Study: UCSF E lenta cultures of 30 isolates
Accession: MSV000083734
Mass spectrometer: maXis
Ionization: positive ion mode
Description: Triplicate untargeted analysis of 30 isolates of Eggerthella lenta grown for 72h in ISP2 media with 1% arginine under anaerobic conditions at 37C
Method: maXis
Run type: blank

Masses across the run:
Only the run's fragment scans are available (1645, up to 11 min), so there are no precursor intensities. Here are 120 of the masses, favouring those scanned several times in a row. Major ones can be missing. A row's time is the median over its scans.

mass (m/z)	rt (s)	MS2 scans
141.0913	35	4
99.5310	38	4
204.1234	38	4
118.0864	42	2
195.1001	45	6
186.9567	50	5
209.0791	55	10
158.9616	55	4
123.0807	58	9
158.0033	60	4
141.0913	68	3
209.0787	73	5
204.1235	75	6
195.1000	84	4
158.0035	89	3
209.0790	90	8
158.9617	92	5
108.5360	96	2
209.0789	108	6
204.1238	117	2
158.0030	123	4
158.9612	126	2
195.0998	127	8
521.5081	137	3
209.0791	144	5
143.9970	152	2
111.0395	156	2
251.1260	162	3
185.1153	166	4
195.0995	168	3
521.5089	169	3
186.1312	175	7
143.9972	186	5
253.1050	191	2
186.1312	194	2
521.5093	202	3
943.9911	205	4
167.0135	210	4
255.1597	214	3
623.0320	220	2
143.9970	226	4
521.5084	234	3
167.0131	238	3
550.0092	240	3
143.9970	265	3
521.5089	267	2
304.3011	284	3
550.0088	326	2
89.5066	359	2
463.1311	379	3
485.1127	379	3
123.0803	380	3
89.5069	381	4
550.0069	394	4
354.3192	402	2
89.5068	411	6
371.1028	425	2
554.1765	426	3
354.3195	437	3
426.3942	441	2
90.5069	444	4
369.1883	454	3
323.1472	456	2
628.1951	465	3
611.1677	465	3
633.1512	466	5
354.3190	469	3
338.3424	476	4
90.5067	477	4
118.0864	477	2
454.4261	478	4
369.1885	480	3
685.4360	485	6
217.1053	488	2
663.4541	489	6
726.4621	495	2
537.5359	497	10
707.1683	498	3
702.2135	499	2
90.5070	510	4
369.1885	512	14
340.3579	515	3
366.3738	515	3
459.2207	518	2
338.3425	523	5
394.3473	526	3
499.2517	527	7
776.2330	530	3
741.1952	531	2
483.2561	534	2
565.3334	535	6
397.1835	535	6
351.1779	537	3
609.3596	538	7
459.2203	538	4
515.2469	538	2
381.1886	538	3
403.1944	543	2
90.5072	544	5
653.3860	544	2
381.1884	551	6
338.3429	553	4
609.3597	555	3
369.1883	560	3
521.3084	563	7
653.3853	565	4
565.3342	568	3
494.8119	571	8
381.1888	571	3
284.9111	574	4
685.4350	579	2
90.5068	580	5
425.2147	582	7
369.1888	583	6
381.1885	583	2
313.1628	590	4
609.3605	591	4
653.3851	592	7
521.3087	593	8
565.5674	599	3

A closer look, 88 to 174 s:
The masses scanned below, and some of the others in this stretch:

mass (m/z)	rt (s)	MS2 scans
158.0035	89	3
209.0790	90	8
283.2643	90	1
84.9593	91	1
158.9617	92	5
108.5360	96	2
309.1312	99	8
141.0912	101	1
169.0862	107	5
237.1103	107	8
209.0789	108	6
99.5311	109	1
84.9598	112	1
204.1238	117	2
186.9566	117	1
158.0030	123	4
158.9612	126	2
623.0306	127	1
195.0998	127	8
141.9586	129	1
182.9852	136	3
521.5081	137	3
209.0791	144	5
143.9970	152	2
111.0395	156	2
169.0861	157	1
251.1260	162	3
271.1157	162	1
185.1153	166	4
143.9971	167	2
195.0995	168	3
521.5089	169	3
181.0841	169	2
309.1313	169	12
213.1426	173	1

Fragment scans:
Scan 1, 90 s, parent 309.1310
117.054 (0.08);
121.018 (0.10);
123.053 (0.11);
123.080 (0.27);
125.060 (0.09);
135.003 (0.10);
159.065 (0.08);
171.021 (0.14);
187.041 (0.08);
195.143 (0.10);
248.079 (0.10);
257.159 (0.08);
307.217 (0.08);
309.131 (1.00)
Low-mass fragments fit 117.054 C5H9O3+. No formula scored well. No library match.

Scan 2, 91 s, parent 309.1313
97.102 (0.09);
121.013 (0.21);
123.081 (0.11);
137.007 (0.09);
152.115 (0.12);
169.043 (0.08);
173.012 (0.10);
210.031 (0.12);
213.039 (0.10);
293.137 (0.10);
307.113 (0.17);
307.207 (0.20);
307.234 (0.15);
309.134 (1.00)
Low-mass fragments fit 123.081 C8H11O+, 97.102 C7H13+. No formula scored well. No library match.

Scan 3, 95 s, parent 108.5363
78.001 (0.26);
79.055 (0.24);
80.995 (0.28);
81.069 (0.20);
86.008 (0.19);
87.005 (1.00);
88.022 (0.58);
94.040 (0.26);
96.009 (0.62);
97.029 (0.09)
No formula scored well. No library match.

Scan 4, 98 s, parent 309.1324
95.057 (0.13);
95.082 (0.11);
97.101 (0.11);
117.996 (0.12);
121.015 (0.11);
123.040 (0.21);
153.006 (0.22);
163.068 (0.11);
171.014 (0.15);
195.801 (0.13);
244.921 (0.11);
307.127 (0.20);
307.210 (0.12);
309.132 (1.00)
Best ion formula, uncertain: C15H18N4NaO2+. Another ion of the same compound would help confirm this.

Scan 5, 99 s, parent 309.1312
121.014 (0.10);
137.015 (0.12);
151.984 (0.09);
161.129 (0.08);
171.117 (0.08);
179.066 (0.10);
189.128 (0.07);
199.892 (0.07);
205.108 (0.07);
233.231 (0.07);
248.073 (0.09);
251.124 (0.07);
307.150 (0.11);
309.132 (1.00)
Low-mass fragments fit 171.117 C13H15+. No formula scored well. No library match.

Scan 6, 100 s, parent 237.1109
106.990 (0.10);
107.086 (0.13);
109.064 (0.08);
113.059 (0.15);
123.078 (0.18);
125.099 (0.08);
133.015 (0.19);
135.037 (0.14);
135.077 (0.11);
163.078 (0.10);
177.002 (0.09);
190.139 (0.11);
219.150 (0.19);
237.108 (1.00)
Low-mass fragments fit 107.086 C8H11+. No formula scored well. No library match.

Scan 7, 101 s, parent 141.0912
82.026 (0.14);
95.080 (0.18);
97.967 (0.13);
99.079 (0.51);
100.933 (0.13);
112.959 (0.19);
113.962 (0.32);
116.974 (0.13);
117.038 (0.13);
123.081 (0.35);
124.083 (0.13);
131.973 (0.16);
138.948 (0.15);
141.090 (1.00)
Losses from the precursor: H2O to 123.081. Best ion formula, uncertain: C8H13O2+. Much of the strong signal is not assigned to this ion.

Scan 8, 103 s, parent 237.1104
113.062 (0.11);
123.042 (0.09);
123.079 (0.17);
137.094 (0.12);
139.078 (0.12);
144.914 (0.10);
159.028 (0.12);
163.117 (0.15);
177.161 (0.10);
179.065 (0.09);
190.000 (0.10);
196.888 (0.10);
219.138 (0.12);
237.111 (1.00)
Best ion formula, uncertain: C11H18NaO4+. The call may need more than this one scan.

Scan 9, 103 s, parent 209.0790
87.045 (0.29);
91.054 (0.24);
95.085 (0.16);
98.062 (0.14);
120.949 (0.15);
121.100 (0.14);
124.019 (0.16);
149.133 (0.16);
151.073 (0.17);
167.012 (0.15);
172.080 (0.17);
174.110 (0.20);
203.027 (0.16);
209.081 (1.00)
Low-mass fragments fit 91.054 C7H7+, 87.045 C4H7O2+. Often a marker: 91.054 (benzyl or tropylium); isomers are possible. No formula scored well. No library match.

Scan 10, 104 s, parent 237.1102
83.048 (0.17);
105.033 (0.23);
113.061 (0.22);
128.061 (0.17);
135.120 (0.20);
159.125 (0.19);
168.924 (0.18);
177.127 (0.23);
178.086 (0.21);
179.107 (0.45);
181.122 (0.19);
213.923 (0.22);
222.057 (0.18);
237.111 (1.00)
No formula scored well. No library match.

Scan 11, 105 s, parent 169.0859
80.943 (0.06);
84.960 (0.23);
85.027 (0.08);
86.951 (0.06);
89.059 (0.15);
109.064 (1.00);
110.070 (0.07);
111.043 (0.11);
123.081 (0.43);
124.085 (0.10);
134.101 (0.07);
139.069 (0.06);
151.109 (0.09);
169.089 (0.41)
Losses from the precursor: CH2O2 to 123.081, C2H4O2 to 109.064. Peaks explained: 123.081 C8H11O+, 109.064 C7H9O+, 89.059 C4H9O2+. Ion C9H13O3+, likely [M+H]+ of C9H12O3; structure open. Confidence 0.82.

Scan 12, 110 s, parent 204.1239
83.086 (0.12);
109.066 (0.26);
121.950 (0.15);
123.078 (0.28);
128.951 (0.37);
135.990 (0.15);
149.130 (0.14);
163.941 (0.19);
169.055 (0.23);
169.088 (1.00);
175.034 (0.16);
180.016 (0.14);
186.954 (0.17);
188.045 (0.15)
Losses from the precursor: H2O + NH3 to 169.088. Fragments: 109.066 C7H9O+, 83.086 C6H11+. Best ion formula, uncertain: C9H18NO4+. Much of the strong signal is not assigned to this ion.

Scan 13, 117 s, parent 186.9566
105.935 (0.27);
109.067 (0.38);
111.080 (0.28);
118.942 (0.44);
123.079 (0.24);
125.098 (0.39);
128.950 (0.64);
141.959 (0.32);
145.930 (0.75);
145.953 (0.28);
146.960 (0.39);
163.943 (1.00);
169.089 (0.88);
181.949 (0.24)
No formula scored well. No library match.

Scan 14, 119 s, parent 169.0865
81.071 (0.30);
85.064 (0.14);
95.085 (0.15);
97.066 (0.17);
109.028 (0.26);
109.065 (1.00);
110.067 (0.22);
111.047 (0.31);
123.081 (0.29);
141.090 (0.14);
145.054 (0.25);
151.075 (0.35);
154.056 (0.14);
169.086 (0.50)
Assigned ions: 151.075 C9H11O2+, 109.065 C7H9O+, 81.071 C6H9+. Ion formula C9H13O3+; adduct and structure open. Confidence 0.98.
Candidates for C9H12O3 [M+H]+, with the chance of each:
Salinilactone E, CC(C)C(=O)C12CC1COC2=O (13%)
something else (87%)

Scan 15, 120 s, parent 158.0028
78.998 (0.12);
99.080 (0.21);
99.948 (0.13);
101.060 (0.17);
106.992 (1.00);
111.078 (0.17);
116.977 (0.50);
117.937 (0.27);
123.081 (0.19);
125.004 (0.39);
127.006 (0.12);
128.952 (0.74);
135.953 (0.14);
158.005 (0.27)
No formula scored well. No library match.

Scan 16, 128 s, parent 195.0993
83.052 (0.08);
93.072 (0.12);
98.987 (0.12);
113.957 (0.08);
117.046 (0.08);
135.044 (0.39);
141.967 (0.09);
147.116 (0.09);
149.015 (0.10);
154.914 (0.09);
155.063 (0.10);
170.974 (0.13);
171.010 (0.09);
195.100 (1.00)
No formula scored well. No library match.

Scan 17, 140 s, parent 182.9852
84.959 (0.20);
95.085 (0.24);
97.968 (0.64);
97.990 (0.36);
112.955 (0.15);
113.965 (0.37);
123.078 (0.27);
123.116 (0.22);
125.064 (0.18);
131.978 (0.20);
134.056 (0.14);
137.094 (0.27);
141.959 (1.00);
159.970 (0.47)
No formula scored well. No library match.

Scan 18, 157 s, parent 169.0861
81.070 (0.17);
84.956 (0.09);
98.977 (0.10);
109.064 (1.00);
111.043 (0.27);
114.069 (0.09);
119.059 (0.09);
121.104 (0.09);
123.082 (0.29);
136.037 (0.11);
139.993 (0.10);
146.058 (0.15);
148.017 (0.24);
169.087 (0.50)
Assigned product ions: 109.064 C7H9O+, 81.070 C6H9+. Ion formula C9H13O3+; adduct and structure open. Confidence 0.98.

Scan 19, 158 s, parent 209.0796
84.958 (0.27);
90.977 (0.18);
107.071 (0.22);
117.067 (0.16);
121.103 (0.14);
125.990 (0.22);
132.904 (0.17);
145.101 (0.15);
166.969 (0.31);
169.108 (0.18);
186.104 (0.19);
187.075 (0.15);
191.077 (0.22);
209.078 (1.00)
Low-mass fragments fit 107.071 C4H11O3+. No formula scored well. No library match.

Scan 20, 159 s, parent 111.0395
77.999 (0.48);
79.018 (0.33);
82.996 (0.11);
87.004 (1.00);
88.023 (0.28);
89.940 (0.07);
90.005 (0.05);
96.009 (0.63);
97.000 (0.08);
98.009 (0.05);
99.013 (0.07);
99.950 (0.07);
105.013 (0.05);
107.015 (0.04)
No formula scored well. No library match.

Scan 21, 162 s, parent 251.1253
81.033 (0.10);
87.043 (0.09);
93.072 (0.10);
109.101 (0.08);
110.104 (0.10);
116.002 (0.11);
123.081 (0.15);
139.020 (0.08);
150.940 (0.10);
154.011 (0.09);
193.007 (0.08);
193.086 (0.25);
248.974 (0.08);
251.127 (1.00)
Assigned product ions: 123.081 C8H11O+, 109.101 C8H13+, 87.043 C4H7O2+, 81.033 C5H5O+. Best ion formula, uncertain: C12H20NaO4+.

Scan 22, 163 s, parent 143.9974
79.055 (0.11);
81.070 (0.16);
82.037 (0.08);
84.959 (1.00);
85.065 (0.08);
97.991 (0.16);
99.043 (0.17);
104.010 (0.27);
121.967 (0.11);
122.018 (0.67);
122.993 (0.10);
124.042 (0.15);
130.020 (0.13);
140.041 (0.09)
Losses from the precursor: CH2O2 to 97.991. No formula scored well. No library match.

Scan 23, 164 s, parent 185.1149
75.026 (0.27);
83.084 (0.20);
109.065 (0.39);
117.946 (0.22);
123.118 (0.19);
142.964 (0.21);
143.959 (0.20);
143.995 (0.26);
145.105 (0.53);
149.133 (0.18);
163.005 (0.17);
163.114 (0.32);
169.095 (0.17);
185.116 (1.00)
Low-mass fragments fit 109.065 C7H9O+. No formula scored well. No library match.

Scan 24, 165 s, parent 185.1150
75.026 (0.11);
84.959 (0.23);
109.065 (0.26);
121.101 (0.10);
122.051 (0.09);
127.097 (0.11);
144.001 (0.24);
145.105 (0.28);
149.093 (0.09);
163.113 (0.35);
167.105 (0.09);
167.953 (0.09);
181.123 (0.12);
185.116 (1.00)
Losses from the precursor: H2O to 167.105, 2 H2O to 149.093. No formula scored well. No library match.

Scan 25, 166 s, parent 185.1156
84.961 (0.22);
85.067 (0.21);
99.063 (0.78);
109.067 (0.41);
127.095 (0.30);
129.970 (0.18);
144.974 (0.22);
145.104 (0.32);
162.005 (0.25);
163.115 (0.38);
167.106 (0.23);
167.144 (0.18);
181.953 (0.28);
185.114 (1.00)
Losses from the precursor: H2O to 167.106. No formula scored well. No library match.

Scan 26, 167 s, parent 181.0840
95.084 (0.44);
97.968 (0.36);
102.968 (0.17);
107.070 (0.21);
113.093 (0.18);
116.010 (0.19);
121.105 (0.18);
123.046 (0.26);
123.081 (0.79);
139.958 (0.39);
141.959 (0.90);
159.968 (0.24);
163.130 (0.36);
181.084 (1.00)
Losses from the precursor: C3H2O3 to 95.084. Assigned ions: 123.081 C8H11O+, 107.070 C4H11O3+. Best ion formula, uncertain: C8H14NaO3+. Much of the strong signal is not assigned to this ion.

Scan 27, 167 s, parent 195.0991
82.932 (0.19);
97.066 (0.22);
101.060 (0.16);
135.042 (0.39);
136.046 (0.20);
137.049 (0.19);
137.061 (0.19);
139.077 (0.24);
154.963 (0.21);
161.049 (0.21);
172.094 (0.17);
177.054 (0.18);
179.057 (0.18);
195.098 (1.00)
Low-mass fragments fit 101.060 C5H9O2+, 97.066 C6H9O+. No formula scored well. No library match.

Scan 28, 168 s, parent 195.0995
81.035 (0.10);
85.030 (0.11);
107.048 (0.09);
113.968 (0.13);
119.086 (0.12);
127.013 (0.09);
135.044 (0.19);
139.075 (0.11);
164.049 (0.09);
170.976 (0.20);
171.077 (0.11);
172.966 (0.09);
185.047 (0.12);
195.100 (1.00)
No formula scored well. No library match.

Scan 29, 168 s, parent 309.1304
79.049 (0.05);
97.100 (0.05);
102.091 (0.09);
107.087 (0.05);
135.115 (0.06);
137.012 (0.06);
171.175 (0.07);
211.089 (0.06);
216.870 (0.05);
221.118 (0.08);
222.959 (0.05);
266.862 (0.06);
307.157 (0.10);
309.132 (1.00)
Best ion formula, uncertain: C11H21N2O8+. The call may need more than this one scan.

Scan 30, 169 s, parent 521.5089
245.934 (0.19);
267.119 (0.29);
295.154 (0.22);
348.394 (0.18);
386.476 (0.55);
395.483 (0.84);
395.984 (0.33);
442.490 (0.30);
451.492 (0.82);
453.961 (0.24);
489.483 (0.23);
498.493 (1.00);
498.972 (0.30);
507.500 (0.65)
Losses from the precursor: CH4O to 489.483. No formula scored well. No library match.

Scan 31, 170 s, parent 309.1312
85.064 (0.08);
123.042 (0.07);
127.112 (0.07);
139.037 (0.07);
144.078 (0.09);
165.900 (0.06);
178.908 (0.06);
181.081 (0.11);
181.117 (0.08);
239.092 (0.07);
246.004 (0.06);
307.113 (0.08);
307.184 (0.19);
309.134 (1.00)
No formula scored well. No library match.

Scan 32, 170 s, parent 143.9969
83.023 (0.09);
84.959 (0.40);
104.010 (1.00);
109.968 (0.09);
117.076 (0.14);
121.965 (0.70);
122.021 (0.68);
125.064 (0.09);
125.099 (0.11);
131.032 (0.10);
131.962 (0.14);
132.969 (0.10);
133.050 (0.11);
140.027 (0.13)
No formula scored well. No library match.

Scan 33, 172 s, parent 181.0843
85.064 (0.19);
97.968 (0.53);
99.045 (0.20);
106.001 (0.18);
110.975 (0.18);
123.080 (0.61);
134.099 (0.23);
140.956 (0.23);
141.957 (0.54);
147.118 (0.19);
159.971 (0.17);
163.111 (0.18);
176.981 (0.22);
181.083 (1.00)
Low-mass fragments fit 99.045 C5H7O2+. No formula scored well. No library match.

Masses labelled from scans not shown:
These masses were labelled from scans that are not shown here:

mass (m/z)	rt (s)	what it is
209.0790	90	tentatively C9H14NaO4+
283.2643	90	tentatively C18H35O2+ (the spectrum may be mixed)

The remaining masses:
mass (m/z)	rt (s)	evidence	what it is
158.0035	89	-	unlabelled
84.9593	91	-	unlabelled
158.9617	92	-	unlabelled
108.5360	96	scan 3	unlabelled
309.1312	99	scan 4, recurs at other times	tentatively C15H18N4NaO2+ (perhaps background, or a peak's tail)
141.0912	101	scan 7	tentatively C8H13O2+ (the spectrum may be mixed)
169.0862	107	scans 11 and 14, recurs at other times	probably C9H12O3 [M+H]+ (perhaps background, or a peak's tail)
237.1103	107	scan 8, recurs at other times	tentatively C11H18NaO4+ (perhaps background, or a peak's tail)
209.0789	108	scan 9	unlabelled
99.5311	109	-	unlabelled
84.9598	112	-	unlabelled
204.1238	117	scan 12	tentatively C9H18NO4+ (the spectrum may be mixed)
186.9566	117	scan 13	unlabelled
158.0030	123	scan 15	unlabelled
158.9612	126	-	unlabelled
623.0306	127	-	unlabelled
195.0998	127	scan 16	unlabelled
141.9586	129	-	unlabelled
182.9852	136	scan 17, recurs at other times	unlabelled (perhaps background, or a peak's tail)
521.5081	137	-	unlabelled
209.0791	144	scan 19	unlabelled
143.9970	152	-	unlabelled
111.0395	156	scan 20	unlabelled
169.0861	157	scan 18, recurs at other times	C9H13O3+ (perhaps background, or a peak's tail)
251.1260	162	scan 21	tentatively C12H20NaO4+
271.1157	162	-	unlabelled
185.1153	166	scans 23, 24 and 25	unlabelled
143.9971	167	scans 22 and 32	unlabelled
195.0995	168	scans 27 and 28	unlabelled
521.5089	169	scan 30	unlabelled
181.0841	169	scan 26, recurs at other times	tentatively C8H14NaO3+ (the spectrum may be mixed) (perhaps background, or a peak's tail)
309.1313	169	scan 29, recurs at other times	tentatively C11H21N2O8+ (perhaps background, or a peak's tail)
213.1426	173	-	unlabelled